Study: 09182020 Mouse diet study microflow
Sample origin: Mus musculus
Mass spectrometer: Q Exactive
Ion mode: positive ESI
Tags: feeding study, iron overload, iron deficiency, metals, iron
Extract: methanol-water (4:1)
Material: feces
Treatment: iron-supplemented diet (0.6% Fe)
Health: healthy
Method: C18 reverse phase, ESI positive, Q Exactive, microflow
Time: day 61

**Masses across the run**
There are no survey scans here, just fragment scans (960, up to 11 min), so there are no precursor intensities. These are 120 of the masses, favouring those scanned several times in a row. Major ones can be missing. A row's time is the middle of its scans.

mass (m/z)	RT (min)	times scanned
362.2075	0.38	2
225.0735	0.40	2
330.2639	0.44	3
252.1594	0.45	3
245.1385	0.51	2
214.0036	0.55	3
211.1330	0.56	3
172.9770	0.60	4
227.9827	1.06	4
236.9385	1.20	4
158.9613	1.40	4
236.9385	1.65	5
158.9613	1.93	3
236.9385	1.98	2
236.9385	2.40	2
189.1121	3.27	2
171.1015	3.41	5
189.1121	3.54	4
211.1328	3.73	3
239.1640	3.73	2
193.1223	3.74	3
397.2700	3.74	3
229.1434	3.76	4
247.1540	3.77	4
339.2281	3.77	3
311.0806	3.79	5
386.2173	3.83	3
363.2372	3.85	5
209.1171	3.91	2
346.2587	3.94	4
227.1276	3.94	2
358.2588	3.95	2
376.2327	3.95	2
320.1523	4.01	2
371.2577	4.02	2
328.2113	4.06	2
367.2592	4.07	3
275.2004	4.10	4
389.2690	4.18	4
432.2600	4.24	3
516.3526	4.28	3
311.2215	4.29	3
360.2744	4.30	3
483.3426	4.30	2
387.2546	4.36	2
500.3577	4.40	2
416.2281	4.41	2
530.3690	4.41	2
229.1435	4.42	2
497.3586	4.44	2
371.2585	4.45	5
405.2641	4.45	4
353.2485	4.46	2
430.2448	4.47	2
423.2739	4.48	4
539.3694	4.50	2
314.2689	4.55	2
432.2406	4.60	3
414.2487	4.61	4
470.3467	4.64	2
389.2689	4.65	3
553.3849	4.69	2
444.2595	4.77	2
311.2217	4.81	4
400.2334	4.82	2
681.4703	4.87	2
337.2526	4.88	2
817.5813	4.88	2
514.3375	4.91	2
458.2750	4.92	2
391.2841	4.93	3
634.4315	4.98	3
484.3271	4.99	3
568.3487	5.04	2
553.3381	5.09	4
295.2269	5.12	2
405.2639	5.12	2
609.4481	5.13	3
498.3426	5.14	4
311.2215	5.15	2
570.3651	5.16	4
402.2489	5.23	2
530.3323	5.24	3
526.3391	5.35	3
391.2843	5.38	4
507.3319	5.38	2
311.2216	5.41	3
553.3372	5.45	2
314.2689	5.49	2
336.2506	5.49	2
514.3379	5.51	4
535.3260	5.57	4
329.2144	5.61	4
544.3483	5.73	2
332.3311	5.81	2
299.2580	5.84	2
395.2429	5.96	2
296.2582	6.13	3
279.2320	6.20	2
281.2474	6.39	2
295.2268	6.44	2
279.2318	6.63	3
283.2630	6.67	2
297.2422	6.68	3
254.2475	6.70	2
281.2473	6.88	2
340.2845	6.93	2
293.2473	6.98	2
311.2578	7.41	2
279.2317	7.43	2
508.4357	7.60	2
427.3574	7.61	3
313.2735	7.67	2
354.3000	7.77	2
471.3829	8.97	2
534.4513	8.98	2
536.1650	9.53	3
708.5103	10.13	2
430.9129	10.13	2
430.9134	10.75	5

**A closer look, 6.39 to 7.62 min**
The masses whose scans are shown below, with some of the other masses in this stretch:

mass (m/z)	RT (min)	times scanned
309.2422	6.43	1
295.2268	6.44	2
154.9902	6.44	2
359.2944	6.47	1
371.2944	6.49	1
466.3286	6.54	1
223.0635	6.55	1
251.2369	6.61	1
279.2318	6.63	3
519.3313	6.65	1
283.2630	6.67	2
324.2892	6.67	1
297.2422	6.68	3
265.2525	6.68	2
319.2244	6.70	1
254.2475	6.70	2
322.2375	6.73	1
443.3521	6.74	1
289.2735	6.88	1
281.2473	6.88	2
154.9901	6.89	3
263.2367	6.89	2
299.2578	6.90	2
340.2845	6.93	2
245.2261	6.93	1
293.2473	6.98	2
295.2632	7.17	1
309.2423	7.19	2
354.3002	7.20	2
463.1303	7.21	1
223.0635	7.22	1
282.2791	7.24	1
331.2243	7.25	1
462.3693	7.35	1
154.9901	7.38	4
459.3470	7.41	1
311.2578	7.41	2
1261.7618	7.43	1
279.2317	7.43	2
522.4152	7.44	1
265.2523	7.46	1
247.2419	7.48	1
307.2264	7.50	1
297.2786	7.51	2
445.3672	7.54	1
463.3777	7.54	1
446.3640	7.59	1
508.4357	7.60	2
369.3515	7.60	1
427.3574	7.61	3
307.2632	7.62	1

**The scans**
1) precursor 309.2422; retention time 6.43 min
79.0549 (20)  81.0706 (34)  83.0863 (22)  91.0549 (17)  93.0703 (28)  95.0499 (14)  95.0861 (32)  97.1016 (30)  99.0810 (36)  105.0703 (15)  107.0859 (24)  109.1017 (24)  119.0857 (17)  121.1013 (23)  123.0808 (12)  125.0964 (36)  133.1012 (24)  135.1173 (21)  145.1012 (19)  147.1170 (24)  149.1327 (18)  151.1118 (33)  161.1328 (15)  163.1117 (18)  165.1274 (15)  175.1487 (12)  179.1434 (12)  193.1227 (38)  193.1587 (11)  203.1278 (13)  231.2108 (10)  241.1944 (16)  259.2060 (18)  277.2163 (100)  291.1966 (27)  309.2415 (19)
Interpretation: A weak lead: FA 18:3;O methyl ester, C19H32O3, [M+H]+.
Fragment ions: m/z 309.2415 C19H33O3+ precursor; m/z 277.2163 C18H29O2+ (loss of CH4O); m/z 259.2060 C18H27O+; m/z 231.2108 C17H27+ (loss of C2H6O3); m/z 193.1587 C13H21O+ (loss of C6H12O2); m/z 193.1227 C12H17O2+ (loss of C7H16O); m/z 179.1434 C12H19O+ (loss of C7H14O2); m/z 175.1487 C13H19+ (loss of C6H14O3); m/z 165.1274 C11H17O+ (loss of C8H16O2); m/z 163.1117 C11H15O+ (loss of C8H18O2); m/z 161.1328 C12H17+ (loss of C7H16O3); m/z 151.1118 C10H15O+ (loss of C9H18O2); m/z 149.1327 C11H17+ (loss of C8H16O3); m/z 147.1170 C11H15+ (loss of C8H18O3); m/z 145.1012 C11H13+; m/z 135.1173 C10H15+ (loss of C9H18O3); m/z 125.0964 C8H13O+ (loss of C11H20O2); m/z 123.0808 C8H11O+ (loss of C11H22O2); m/z 119.0857 C9H11+ (loss of C10H22O3); m/z 109.1017 C8H13+; m/z 107.0859 C8H11+; m/z 105.0703 C8H9+; m/z 99.0810 C6H11O+; m/z 97.1016 C7H13+; m/z 95.0861 C7H11+; m/z 95.0499 C6H7O+; m/z 93.0703 C7H9+; m/z 91.0549 C7H7+; m/z 83.0863 C6H11+; m/z 81.0706 C6H9+; m/z 79.0549 C6H7+

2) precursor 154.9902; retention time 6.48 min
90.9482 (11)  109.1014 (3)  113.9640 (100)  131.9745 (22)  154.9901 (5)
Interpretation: Reads as inorganic or metal-containing ion.

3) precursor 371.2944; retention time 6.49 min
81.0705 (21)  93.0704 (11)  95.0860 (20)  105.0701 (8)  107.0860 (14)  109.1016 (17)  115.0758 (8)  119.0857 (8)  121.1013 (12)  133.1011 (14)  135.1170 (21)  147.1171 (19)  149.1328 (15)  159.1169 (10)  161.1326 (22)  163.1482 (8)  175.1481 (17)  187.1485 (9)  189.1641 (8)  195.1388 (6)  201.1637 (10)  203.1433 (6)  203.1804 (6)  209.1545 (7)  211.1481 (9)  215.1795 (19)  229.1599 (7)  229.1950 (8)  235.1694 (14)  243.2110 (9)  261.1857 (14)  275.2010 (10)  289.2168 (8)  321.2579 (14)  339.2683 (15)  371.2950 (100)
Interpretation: [M+H-2H2O]+ of C25H42O4; probably Methyl Deoxycholate, COC(=O)CCC(C)C1CCC2C3CCC4CC(O)CCC4(C)C3CC(O)C12C or a near isomer. Likely class: Steroids and steroid derivatives.
Fragment ions: m/z 371.2950 C25H39O2+ precursor; m/z 339.2683 C24H35O+ (loss of CH4O); m/z 321.2579 C24H33+; m/z 289.2168 C19H29O2+ (loss of C6H10); m/z 275.2010 C18H27O2+ (loss of C7H12); m/z 261.1857 C17H25O2+ (loss of C8H14); m/z 243.2110 C18H27+ (loss of C7H12O2); m/z 235.1694 C15H23O2+ (loss of C10H16); m/z 229.1950 C17H25+ (loss of C8H14O2); m/z 229.1599 C16H21O+ (loss of C9H18O); m/z 215.1795 C16H23+ (loss of C9H16O2); m/z 211.1481 C16H19+ (loss of C9H20O2); m/z 209.1545 C13H21O2+ (loss of C12H18); m/z 203.1804 C15H23+ (loss of C10H16O2); m/z 203.1433 C14H19O+ (loss of C11H20O); m/z 201.1637 C15H21+ (loss of C10H18O2); m/z 195.1388 C12H19O2+ (loss of C13H20); m/z 189.1641 C14H21+ (loss of C11H18O2); m/z 187.1485 C14H19+ (loss of C11H20O2); m/z 175.1481 C13H19+ (loss of C12H20O2); m/z 163.1482 C12H19+; m/z 161.1326 C12H17+; m/z 159.1169 C12H15+; m/z 149.1328 C11H17+; m/z 147.1171 C11H15+; m/z 135.1170 C10H15+; m/z 119.0857 C9H11+; m/z 115.0758 C6H11O2+; m/z 109.1016 C8H13+; m/z 107.0860 C8H11+; m/z 105.0701 C8H9+; m/z 95.0860 C7H11+; m/z 93.0704 C7H9+; m/z 81.0705 C6H9+
Ranked candidates: 0.48 Methyl Deoxycholate, COC(=O)CCC(C)C1CCC2C3CCC4CC(O)CCC4(C)C3CC(O)C12C as [M+H-2H2O]+; 0.06 COC(=O)CCC(C)C1CCC2C3C(O)CC4CC(O)CCC4(C)C3CCC12C as [M+H-2H2O]+; 0.05 COC(=O)CCC(C)C1CCC2C3CCC4C=CCCC4(C)C3CC(O)C12C as [M+H-H2O]+; 0.05 COC(=O)CCC(C)C1CCC2C3CCC4CC(O)CCC4(C)C3C(O)CC12C as [M+H-2H2O]+; 0.03 CC(CCC(=O)O)C1(C)CCC2C3C(O)CC4CC(O)CCC4(C)C3CCC21C as [M+H-2H2O]+; 0.33 other

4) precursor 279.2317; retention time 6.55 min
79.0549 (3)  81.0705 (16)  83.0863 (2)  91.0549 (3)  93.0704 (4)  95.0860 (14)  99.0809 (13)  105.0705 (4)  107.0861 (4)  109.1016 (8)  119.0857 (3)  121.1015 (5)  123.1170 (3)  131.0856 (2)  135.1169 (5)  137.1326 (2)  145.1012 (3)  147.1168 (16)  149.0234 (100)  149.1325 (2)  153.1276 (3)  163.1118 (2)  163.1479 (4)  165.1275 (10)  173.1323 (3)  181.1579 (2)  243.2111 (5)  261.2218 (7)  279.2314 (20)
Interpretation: The ion is C18H31O2+. A better scan would help confirm this. Much of the strong signal is not assigned to this ion.

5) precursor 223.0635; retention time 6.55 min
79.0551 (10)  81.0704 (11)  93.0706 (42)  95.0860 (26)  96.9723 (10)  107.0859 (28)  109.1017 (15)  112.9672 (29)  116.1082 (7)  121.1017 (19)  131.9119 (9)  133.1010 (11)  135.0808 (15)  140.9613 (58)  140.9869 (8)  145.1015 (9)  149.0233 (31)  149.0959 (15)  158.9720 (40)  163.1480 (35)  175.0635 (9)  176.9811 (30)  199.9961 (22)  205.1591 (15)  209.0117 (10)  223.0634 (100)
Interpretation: Fragments with one fitting formula: 135.0808 C9H11O+, 107.0859 C8H11+, 95.0860 C7H11+, 93.0706 C7H9+, 81.0704 C6H9+. No formula scored well. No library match.

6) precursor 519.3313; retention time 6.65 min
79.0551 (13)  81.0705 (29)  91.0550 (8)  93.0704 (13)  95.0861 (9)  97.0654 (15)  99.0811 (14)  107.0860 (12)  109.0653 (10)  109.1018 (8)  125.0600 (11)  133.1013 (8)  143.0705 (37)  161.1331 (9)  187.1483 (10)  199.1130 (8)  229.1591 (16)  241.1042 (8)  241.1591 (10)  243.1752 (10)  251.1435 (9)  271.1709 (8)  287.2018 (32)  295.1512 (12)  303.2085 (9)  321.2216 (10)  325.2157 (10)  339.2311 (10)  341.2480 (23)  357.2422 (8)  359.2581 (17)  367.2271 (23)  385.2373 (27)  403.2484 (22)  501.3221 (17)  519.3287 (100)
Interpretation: Mass differences fit H2O to 501.3221. Fragments with one fitting formula: 161.1331 C12H17+, 143.0705 C7H11O3+, 125.0600 C7H9O2+, 109.1018 C8H13+, 109.0653 C7H9O+, 107.0860 C8H11+, 99.0811 C6H11O+, 97.0654 C6H9O+, 95.0861 C7H11+, 93.0704 C7H9+, 81.0705 C6H9+. No formula scored well. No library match.

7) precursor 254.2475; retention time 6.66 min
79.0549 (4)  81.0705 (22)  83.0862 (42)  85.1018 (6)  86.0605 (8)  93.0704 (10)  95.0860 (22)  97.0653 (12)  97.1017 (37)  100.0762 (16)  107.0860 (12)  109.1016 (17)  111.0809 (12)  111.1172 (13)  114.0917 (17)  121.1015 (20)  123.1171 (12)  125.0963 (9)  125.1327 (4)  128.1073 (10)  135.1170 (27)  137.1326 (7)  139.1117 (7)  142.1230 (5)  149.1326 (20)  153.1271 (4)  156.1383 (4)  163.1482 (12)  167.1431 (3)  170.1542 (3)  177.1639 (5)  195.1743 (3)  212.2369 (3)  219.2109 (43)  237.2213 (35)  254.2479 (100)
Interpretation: C16H32NO+; most likely C16H31NO as [M+H]+. No structure assigned. Likely class: Fatty Acyls.
Fragment ions: m/z 254.2479 C16H32NO+ precursor; m/z 237.2213 C16H29O+ (loss of NH3); m/z 219.2109 C16H27+ (loss of H2O + NH3); m/z 212.2369 C14H30N+ (loss of C2H2O); m/z 195.1743 C13H23O+ (loss of C3H9N); m/z 177.1639 C13H21+; m/z 170.1542 C10H20NO+ (loss of C6H12); m/z 167.1431 C11H19O+ (loss of C5H13N); m/z 156.1383 C9H18NO+ (loss of C7H14); m/z 153.1271 C10H17O+ (loss of C6H15N); m/z 142.1230 C8H16NO+ (loss of C8H16); m/z 139.1117 C9H15O+ (loss of C7H17N); m/z 137.1326 C10H17+ (loss of C6H15NO); m/z 135.1170 C10H15+; m/z 128.1073 C7H14NO+ (loss of C9H18); m/z 125.1327 C9H17+ (loss of C7H15NO); m/z 125.0963 C8H13O+ (loss of C8H19N); m/z 123.1171 C9H15+ (loss of C7H17NO); m/z 114.0917 C6H12NO+ (loss of C10H20); m/z 111.1172 C8H15+ (loss of C8H17NO); m/z 111.0809 C7H11O+ (loss of C9H21N); m/z 109.1016 C8H13+ (loss of C8H19NO); m/z 107.0860 C8H11+; m/z 100.0762 C5H10NO+ (loss of C11H22); m/z 97.1017 C7H13+ (loss of C9H19NO); m/z 97.0653 C6H9O+ (loss of C10H23N); m/z 95.0860 C7H11+ (loss of C9H21NO); m/z 93.0704 C7H9+; m/z 86.0605 C4H8NO+ (loss of C12H24); m/z 85.1018 C6H13+ (loss of C10H19NO); m/z 83.0862 C6H11+ (loss of C10H21NO); m/z 81.0705 C6H9+ (loss of C10H23NO); m/z 79.0549 C6H7+

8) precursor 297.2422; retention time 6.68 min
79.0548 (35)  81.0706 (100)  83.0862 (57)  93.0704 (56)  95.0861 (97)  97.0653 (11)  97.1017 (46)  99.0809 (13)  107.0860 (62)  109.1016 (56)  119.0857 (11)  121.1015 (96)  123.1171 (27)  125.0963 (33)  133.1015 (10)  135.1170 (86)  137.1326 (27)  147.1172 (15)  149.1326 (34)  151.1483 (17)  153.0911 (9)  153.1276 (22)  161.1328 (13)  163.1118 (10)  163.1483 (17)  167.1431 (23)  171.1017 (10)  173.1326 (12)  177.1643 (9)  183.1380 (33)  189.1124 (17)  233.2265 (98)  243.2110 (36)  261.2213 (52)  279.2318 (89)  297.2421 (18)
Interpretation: The ion is C18H33O3+.
Fragment ions: m/z 297.2421 C18H33O3+ precursor; m/z 279.2318 C18H31O2+ (loss of H2O); m/z 261.2213 C18H29O+ (loss of 2 H2O); m/z 243.2110 C18H27+ (loss of 3 H2O); m/z 233.2265 C17H29+ (loss of CH2O2 + H2O); m/z 183.1380 C11H19O2+ (loss of C7H14O); m/z 177.1643 C13H21+ (loss of C5H12O3); m/z 171.1017 C9H15O3+ (loss of C9H18); m/z 167.1431 C11H19O+ (loss of C7H14O2); m/z 163.1483 C12H19+ (loss of C6H14O3); m/z 163.1118 C11H15O+; m/z 161.1328 C12H17+; m/z 153.1276 C10H17O+ (loss of C8H16O2); m/z 153.0911 C9H13O2+ (loss of C9H20O); m/z 151.1483 C11H19+ (loss of C7H14O3); m/z 149.1326 C11H17+ (loss of C7H16O3); m/z 147.1172 C11H15+; m/z 137.1326 C10H17+ (loss of C8H16O3); m/z 135.1170 C10H15+ (loss of C8H18O3); m/z 125.0963 C8H13O+ (loss of C10H20O2); m/z 123.1171 C9H15+ (loss of C9H18O3); m/z 119.0857 C9H11+; m/z 109.1016 C8H13+ (loss of C10H20O3); m/z 107.0860 C8H11+ (loss of C10H22O3); m/z 99.0809 C6H11O+ (loss of C12H22O2); m/z 97.1017 C7H13+; m/z 97.0653 C6H9O+; m/z 95.0861 C7H11+; m/z 93.0704 C7H9+; m/z 83.0862 C6H11+; m/z 81.0706 C6H9+; m/z 79.0548 C6H7+

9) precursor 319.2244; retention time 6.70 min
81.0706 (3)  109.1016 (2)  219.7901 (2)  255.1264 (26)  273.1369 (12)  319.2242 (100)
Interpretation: The ion is C18H32NaO3+. This ion alone may not settle the call.

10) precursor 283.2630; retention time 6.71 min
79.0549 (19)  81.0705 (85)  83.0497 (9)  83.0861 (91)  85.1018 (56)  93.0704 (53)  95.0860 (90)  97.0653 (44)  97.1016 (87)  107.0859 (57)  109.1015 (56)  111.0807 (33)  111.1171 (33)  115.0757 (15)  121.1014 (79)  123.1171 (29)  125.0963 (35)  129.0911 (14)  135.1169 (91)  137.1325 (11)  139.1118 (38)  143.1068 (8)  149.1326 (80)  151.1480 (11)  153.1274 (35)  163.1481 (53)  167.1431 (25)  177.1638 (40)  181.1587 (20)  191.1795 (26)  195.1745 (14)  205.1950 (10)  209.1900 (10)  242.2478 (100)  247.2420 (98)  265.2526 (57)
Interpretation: The ion is C18H35O2+.
Fragment ions: m/z 265.2526 C18H33O+ (loss of H2O); m/z 247.2420 C18H31+ (loss of 2 H2O); m/z 209.1900 C14H25O+ (loss of C4H10O); m/z 205.1950 C15H25+; m/z 195.1745 C13H23O+ (loss of C5H12O); m/z 181.1587 C12H21O+ (loss of C6H14O); m/z 167.1431 C11H19O+ (loss of C7H16O); m/z 153.1274 C10H17O+ (loss of C8H18O); m/z 151.1480 C11H19+ (loss of C7H16O2); m/z 149.1326 C11H17+; m/z 143.1068 C8H15O2+ (loss of C10H20); m/z 139.1118 C9H15O+ (loss of C9H20O); m/z 137.1325 C10H17+ (loss of C8H18O2); m/z 135.1169 C10H15+; m/z 129.0911 C7H13O2+ (loss of C11H22); m/z 125.0963 C8H13O+ (loss of C10H22O); m/z 123.1171 C9H15+ (loss of C9H20O2); m/z 115.0757 C6H11O2+ (loss of C12H24); m/z 111.1171 C8H15+ (loss of C10H20O2); m/z 111.0807 C7H11O+ (loss of C11H24O); m/z 109.1015 C8H13+ (loss of C10H22O2); m/z 107.0859 C8H11+; m/z 97.1016 C7H13+ (loss of C11H22O2); m/z 97.0653 C6H9O+ (loss of C12H26O); m/z 95.0860 C7H11+ (loss of C11H24O2); m/z 93.0704 C7H9+; m/z 85.1018 C6H13+ (loss of C12H22O2); m/z 83.0861 C6H11+; m/z 83.0497 C5H7O+; m/z 81.0705 C6H9+; m/z 79.0549 C6H7+

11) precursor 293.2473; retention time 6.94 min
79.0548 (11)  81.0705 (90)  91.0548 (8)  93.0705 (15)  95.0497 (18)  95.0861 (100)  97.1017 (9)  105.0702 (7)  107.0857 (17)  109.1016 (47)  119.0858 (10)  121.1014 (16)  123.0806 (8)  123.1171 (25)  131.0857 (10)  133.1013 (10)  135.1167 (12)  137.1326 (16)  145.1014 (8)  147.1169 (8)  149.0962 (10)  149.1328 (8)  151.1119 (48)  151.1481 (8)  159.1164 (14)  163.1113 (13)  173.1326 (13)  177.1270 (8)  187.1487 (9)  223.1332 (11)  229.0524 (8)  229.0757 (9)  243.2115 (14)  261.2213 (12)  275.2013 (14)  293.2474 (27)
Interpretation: A weak lead: FA 18:3 methyl ester, C19H32O2, [M+H]+.
Fragment ions: m/z 293.2474 C19H33O2+ precursor; m/z 261.2213 C18H29O+ (loss of CH4O); m/z 243.2115 C18H27+; m/z 177.1270 C12H17O+ (loss of C7H16O); m/z 163.1113 C11H15O+ (loss of C8H18O); m/z 159.1164 C12H15+; m/z 151.1481 C11H19+ (loss of C8H14O2); m/z 151.1119 C10H15O+ (loss of C9H18O); m/z 149.1328 C11H17+ (loss of C8H16O2); m/z 149.0962 C10H13O+ (loss of C9H20O); m/z 147.1169 C11H15+ (loss of C8H18O2); m/z 145.1014 C11H13+; m/z 137.1326 C10H17+ (loss of C9H16O2); m/z 135.1167 C10H15+ (loss of C9H18O2); m/z 131.0857 C10H11+; m/z 123.1171 C9H15+ (loss of C10H18O2); m/z 123.0806 C8H11O+ (loss of C11H22O); m/z 119.0858 C9H11+ (loss of C10H22O2); m/z 109.1016 C8H13+ (loss of C11H20O2); m/z 107.0857 C8H11+ (loss of C11H22O2); m/z 105.0702 C8H9+ (loss of C11H24O2); m/z 97.1017 C7H13+ (loss of C12H20O2); m/z 95.0861 C7H11+ (loss of C12H22O2); m/z 95.0497 C6H7O+ (loss of C13H26O); m/z 93.0705 C7H9+; m/z 91.0548 C7H7+; m/z 81.0705 C6H9+; m/z 79.0548 C6H7+

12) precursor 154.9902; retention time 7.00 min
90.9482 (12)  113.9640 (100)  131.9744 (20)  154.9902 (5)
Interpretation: Reads as inorganic or metal-containing ion.

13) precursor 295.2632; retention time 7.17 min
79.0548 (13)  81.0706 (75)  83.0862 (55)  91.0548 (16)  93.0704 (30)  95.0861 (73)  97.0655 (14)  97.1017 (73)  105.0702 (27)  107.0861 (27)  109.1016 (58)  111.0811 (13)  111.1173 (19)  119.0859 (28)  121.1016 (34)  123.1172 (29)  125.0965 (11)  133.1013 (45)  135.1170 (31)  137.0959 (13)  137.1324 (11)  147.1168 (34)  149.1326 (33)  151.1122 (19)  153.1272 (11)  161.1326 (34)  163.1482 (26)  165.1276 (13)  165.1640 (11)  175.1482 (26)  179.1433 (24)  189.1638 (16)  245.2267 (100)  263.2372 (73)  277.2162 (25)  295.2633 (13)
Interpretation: C19H35O2+; most likely C19H34O2 as [M+H]+. No structure assigned. Likely class: Fatty Acyls.
Fragment ions: m/z 295.2633 C19H35O2+ precursor; m/z 263.2372 C18H31O+ (loss of CH4O); m/z 245.2267 C18H29+; m/z 179.1433 C12H19O+ (loss of C7H16O); m/z 165.1640 C12H21+ (loss of C7H14O2); m/z 165.1276 C11H17O+ (loss of C8H18O); m/z 163.1482 C12H19+ (loss of C7H16O2); m/z 161.1326 C12H17+; m/z 153.1272 C10H17O+ (loss of C9H18O); m/z 151.1122 C10H15O+ (loss of C9H20O); m/z 149.1326 C11H17+ (loss of C8H18O2); m/z 147.1168 C11H15+; m/z 137.1324 C10H17+ (loss of C9H18O2); m/z 137.0959 C9H13O+ (loss of C10H22O); m/z 135.1170 C10H15+ (loss of C9H20O2); m/z 125.0965 C8H13O+ (loss of C11H22O); m/z 123.1172 C9H15+ (loss of C10H20O2); m/z 119.0859 C9H11+; m/z 111.1173 C8H15+ (loss of C11H20O2); m/z 111.0811 C7H11O+ (loss of C12H24O); m/z 109.1016 C8H13+ (loss of C11H22O2); m/z 107.0861 C8H11+ (loss of C11H24O2); m/z 105.0702 C8H9+; m/z 97.1017 C7H13+ (loss of C12H22O2); m/z 97.0655 C6H9O+ (loss of C13H26O); m/z 95.0861 C7H11+; m/z 93.0704 C7H9+; m/z 91.0548 C7H7+; m/z 83.0862 C6H11+; m/z 81.0706 C6H9+; m/z 79.0548 C6H7+

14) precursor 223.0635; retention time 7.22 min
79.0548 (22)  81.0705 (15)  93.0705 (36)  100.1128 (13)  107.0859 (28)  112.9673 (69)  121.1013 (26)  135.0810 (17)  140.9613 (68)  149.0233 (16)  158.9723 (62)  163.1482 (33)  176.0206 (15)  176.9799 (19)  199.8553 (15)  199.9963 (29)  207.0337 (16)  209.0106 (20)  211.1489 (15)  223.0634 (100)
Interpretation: Fragments with one fitting formula: 135.0810 C9H11O+, 107.0859 C8H11+, 93.0705 C7H9+, 81.0705 C6H9+, 79.0548 C6H7+. No formula scored well. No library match.

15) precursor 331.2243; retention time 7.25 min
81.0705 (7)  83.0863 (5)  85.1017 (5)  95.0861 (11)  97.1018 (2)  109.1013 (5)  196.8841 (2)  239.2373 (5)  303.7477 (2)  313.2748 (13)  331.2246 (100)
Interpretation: Best ion formula, uncertain: C19H32NaO3+. This ion alone may not settle the call.
Fragment ions: m/z 331.2246 C19H32NaO3+ precursor; m/z 239.2373 C16H31O+ (loss of C3HNaO2); m/z 109.1013 C8H13+; m/z 97.1018 C7H13+; m/z 95.0861 C7H11+; m/z 85.1017 C6H13+; m/z 83.0863 C6H11+; m/z 81.0705 C6H9+

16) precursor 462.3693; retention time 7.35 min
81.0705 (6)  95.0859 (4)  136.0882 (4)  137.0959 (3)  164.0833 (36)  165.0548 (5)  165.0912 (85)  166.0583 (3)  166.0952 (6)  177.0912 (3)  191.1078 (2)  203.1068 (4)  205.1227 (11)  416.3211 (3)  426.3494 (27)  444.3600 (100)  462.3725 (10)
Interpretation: Mass differences fit H2O to 444.3600, 2 H2O to 426.3494. Tentative formulas, best first: C27H48N3O3+ 0.79. If right, neutral C27H47N3O3, [M+H]+. Under C27H48N3O3+: assigned product ions: 444.3600 C27H46N3O2+, 426.3494 C27H44N3O+, 205.1227 C13H17O2+, 165.0912 C10H13O2+, 165.0548 C9H9O3+, 81.0705 C6H9+. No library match.

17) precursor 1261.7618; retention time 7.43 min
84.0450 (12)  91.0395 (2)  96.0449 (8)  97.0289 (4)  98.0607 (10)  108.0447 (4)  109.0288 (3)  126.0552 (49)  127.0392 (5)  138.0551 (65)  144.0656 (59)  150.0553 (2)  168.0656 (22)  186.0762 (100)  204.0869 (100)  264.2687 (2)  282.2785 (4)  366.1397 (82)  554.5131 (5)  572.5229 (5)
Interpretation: Fragments with one fitting formula: 168.0656 C8H10NO3+, 144.0656 C6H10NO3+, 138.0551 C7H8NO2+, 126.0552 C6H8NO2+, 98.0607 C5H8NO+, 96.0449 C5H6NO+, 84.0450 C4H6NO+. No formula scored well. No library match.

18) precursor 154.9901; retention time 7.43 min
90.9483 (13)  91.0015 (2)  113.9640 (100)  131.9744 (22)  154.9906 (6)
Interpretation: Reads as inorganic or metal-containing ion.

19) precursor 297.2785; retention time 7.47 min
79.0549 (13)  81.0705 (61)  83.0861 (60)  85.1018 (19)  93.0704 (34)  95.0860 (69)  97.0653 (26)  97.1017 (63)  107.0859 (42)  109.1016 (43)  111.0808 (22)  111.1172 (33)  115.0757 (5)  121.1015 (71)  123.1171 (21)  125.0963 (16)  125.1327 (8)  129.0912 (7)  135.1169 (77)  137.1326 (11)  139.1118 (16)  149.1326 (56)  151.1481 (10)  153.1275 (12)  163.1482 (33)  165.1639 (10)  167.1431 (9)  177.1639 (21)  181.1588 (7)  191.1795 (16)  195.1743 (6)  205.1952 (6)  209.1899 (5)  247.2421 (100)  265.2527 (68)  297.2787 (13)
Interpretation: C19H37O2+; most likely C19H36O2 as [M+H]+. No structure assigned. Likely class: Fatty Acyls.
Fragment ions: m/z 297.2787 C19H37O2+ precursor; m/z 265.2527 C18H33O+ (loss of CH4O); m/z 247.2421 C18H31+; m/z 209.1899 C14H25O+ (loss of C5H12O); m/z 195.1743 C13H23O+ (loss of C6H14O); m/z 181.1588 C12H21O+ (loss of C7H16O); m/z 167.1431 C11H19O+ (loss of C8H18O); m/z 165.1639 C12H21+ (loss of C7H16O2); m/z 163.1482 C12H19+; m/z 153.1275 C10H17O+ (loss of C9H20O); m/z 151.1481 C11H19+ (loss of C8H18O2); m/z 149.1326 C11H17+; m/z 139.1118 C9H15O+ (loss of C10H22O); m/z 137.1326 C10H17+ (loss of C9H20O2); m/z 135.1169 C10H15+; m/z 129.0912 C7H13O2+ (loss of C12H24); m/z 125.1327 C9H17+ (loss of C10H20O2); m/z 125.0963 C8H13O+ (loss of C11H24O); m/z 123.1171 C9H15+ (loss of C10H22O2); m/z 115.0757 C6H11O2+ (loss of C13H26); m/z 111.1172 C8H15+ (loss of C11H22O2); m/z 111.0808 C7H11O+ (loss of C12H26O); m/z 109.1016 C8H13+ (loss of C11H24O2); m/z 107.0859 C8H11+; m/z 97.1017 C7H13+; m/z 97.0653 C6H9O+; m/z 95.0860 C7H11+; m/z 93.0704 C7H9+; m/z 85.1018 C6H13+; m/z 83.0861 C6H11+; m/z 81.0705 C6H9+; m/z 79.0549 C6H7+

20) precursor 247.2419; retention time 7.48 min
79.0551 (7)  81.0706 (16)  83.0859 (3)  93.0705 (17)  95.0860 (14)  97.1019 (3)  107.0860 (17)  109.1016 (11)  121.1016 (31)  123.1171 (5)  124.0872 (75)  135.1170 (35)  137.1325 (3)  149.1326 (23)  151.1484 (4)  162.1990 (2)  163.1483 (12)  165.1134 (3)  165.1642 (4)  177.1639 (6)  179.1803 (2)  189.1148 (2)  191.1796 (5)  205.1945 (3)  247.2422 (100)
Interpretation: The ion is C18H31+.
Fragment ions: m/z 247.2422 C18H31+ precursor; m/z 191.1796 C14H23+ (loss of C4H8); m/z 177.1639 C13H21+ (loss of C5H10); m/z 165.1642 C12H21+ (loss of C6H10); m/z 163.1483 C12H19+ (loss of C6H12); m/z 151.1484 C11H19+ (loss of C7H12); m/z 149.1326 C11H17+ (loss of C7H14); m/z 135.1170 C10H15+ (loss of C8H16); m/z 123.1171 C9H15+ (loss of C9H16); m/z 109.1016 C8H13+ (loss of C10H18); m/z 107.0860 C8H11+ (loss of C10H20); m/z 97.1019 C7H13+ (loss of C11H18); m/z 95.0860 C7H11+ (loss of C11H20); m/z 93.0705 C7H9+ (loss of C11H22); m/z 83.0859 C6H11+ (loss of C12H20); m/z 81.0706 C6H9+ (loss of C12H22); m/z 79.0551 C6H7+ (loss of C12H24)
Ranked candidates: 0.16 octadeca-7,9,12-trien-6-ol, CCCCCC=CCC=CC=CC(O)CCCCC as [M+H-H2O]+; 0.08 octadeca-9,12,15-trien-8-ol, CCC=CCC=CCC=CC(O)CCCCCCC as [M+H-H2O]+; 0.06 octadeca-3,6,9,12-tetraene, CCC=CCC=CCC=CCC=CCCCCC as [M+H]+; 0.70 other

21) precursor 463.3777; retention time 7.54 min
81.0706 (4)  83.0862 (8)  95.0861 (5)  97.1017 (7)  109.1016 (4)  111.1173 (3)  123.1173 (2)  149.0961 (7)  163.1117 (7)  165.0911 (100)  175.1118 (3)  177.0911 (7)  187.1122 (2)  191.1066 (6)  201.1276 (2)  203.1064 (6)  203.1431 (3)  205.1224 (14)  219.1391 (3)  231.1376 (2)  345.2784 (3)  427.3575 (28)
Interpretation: [M+H]+ of C29H50O4; a weak lead is Cc1c(C)c2c(c(C)c1O)CCC(C)(CCCC(C)CCCC(C)(O)CCCC(C)(C)O)O2 or something close to it. Likely class: Prenol lipids.
Fragment ions: m/z 427.3575 C29H47O2+ (loss of 2 H2O); m/z 205.1224 C13H17O2+; m/z 203.1064 C13H15O2+; m/z 191.1066 C12H15O2+; m/z 177.0911 C11H13O2+; m/z 165.0911 C10H13O2+; m/z 163.1117 C11H15O+; m/z 149.0961 C10H13O+; m/z 97.1017 C7H13+; m/z 95.0861 C7H11+; m/z 83.0862 C6H11+; m/z 81.0706 C6H9+
Ranked candidates for C29H50O4 [M+H]+: 0.15 Cc1c(C)c2c(c(C)c1O)CCC(C)(CCCC(C)CCCC(C)(O)CCCC(C)(C)O)O2; 0.05 Cc1c(C)c2c(c(C)c1O)CCC(C)(CCCC(C)CC(O)CC(C)CCCC(C)(C)O)O2; 0.80 other

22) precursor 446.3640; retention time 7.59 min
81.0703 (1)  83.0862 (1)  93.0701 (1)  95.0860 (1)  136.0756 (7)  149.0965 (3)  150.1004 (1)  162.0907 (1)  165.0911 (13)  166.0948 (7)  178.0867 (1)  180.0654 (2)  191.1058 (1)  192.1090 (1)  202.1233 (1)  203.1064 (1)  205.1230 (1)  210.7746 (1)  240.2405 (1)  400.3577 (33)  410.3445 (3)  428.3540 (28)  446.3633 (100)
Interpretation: Best ion formula, uncertain: C28H48NO3+. A better scan would help confirm this.
Fragment ions: m/z 446.3633 C28H48NO3+ precursor; m/z 428.3540 C28H46NO2+ (loss of H2O); m/z 400.3577 C27H46NO+ (loss of CH2O2); m/z 180.0654 C9H10NO3+; m/z 165.0911 C10H13O2+; m/z 149.0965 C10H13O+; m/z 136.0756 C8H10NO+

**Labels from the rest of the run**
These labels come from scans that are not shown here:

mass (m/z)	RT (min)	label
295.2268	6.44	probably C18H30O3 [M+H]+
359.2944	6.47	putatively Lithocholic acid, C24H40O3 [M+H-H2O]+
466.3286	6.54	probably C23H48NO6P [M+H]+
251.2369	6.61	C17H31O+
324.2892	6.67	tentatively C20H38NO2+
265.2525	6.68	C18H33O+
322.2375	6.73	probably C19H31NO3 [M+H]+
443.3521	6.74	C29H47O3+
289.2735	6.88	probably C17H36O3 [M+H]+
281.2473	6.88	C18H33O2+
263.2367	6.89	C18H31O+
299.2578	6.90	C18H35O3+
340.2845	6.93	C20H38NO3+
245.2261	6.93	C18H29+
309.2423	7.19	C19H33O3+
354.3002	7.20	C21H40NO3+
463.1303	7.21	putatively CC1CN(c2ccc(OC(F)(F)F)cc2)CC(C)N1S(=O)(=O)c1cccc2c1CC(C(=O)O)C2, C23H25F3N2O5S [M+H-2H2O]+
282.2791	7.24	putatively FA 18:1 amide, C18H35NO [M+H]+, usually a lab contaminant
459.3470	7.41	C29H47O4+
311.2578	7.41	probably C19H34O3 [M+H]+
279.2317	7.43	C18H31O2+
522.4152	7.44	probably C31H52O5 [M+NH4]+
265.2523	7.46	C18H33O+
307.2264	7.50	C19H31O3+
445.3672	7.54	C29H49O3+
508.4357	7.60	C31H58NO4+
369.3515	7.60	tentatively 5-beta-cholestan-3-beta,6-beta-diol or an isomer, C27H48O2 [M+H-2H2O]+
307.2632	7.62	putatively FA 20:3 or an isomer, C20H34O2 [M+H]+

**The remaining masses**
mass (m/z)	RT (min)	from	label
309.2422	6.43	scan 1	tentatively FA 18:3;O methyl ester, C19H32O3 [M+H]+
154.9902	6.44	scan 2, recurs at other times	probably an inorganic or metal-containing ion (perhaps background, or a peak's tail)
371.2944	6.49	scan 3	likely Methyl Deoxycholate or an isomer, C25H42O4 [M+H-2H2O]+
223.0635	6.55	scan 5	not assigned
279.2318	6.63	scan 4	probably C18H31O2+ (the spectrum may be mixed)
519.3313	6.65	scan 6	not assigned
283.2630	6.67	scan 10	C18H35O2+
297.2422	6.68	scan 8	C18H33O3+
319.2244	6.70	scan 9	probably C18H32NaO3+
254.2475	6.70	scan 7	probably C16H31NO [M+H]+
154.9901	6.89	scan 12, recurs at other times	probably an inorganic or metal-containing ion (perhaps background, or a peak's tail)
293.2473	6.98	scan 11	tentatively FA 18:3 methyl ester, C19H32O2 [M+H]+
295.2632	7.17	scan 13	probably C19H34O2 [M+H]+
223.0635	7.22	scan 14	not assigned
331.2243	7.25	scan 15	tentatively C19H32NaO3+
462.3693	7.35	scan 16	not assigned
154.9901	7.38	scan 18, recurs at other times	probably an inorganic or metal-containing ion (perhaps background, or a peak's tail)
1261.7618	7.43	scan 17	not assigned
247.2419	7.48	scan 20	C18H31+
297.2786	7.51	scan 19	probably C19H36O2 [M+H]+
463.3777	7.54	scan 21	tentatively Cc1c(C)c2c(c(C)c1O)CCC(C)(CCCC(C)CCCC(C)(O)CCCC(C)(C)O)O2 or an isomer, C29H50O4 [M+H]+
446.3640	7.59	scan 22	tentatively C28H48NO3+
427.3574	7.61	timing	probably [M+H-2H2O]+ of the molecule that gives 463.3777 (C29H50O4)

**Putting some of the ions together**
- At 7.54 min, 2 masses probably come from one molecule, tentatively Cc1c(C)c2c(c(C)c1O)CCC(C)(CCCC(C)CCCC(C)(O)CCCC(C)(C)O)O2 or an isomer (C29H50O4): 463.3777 [M+H]+ and 427.3574 [M+H-2H2O]+.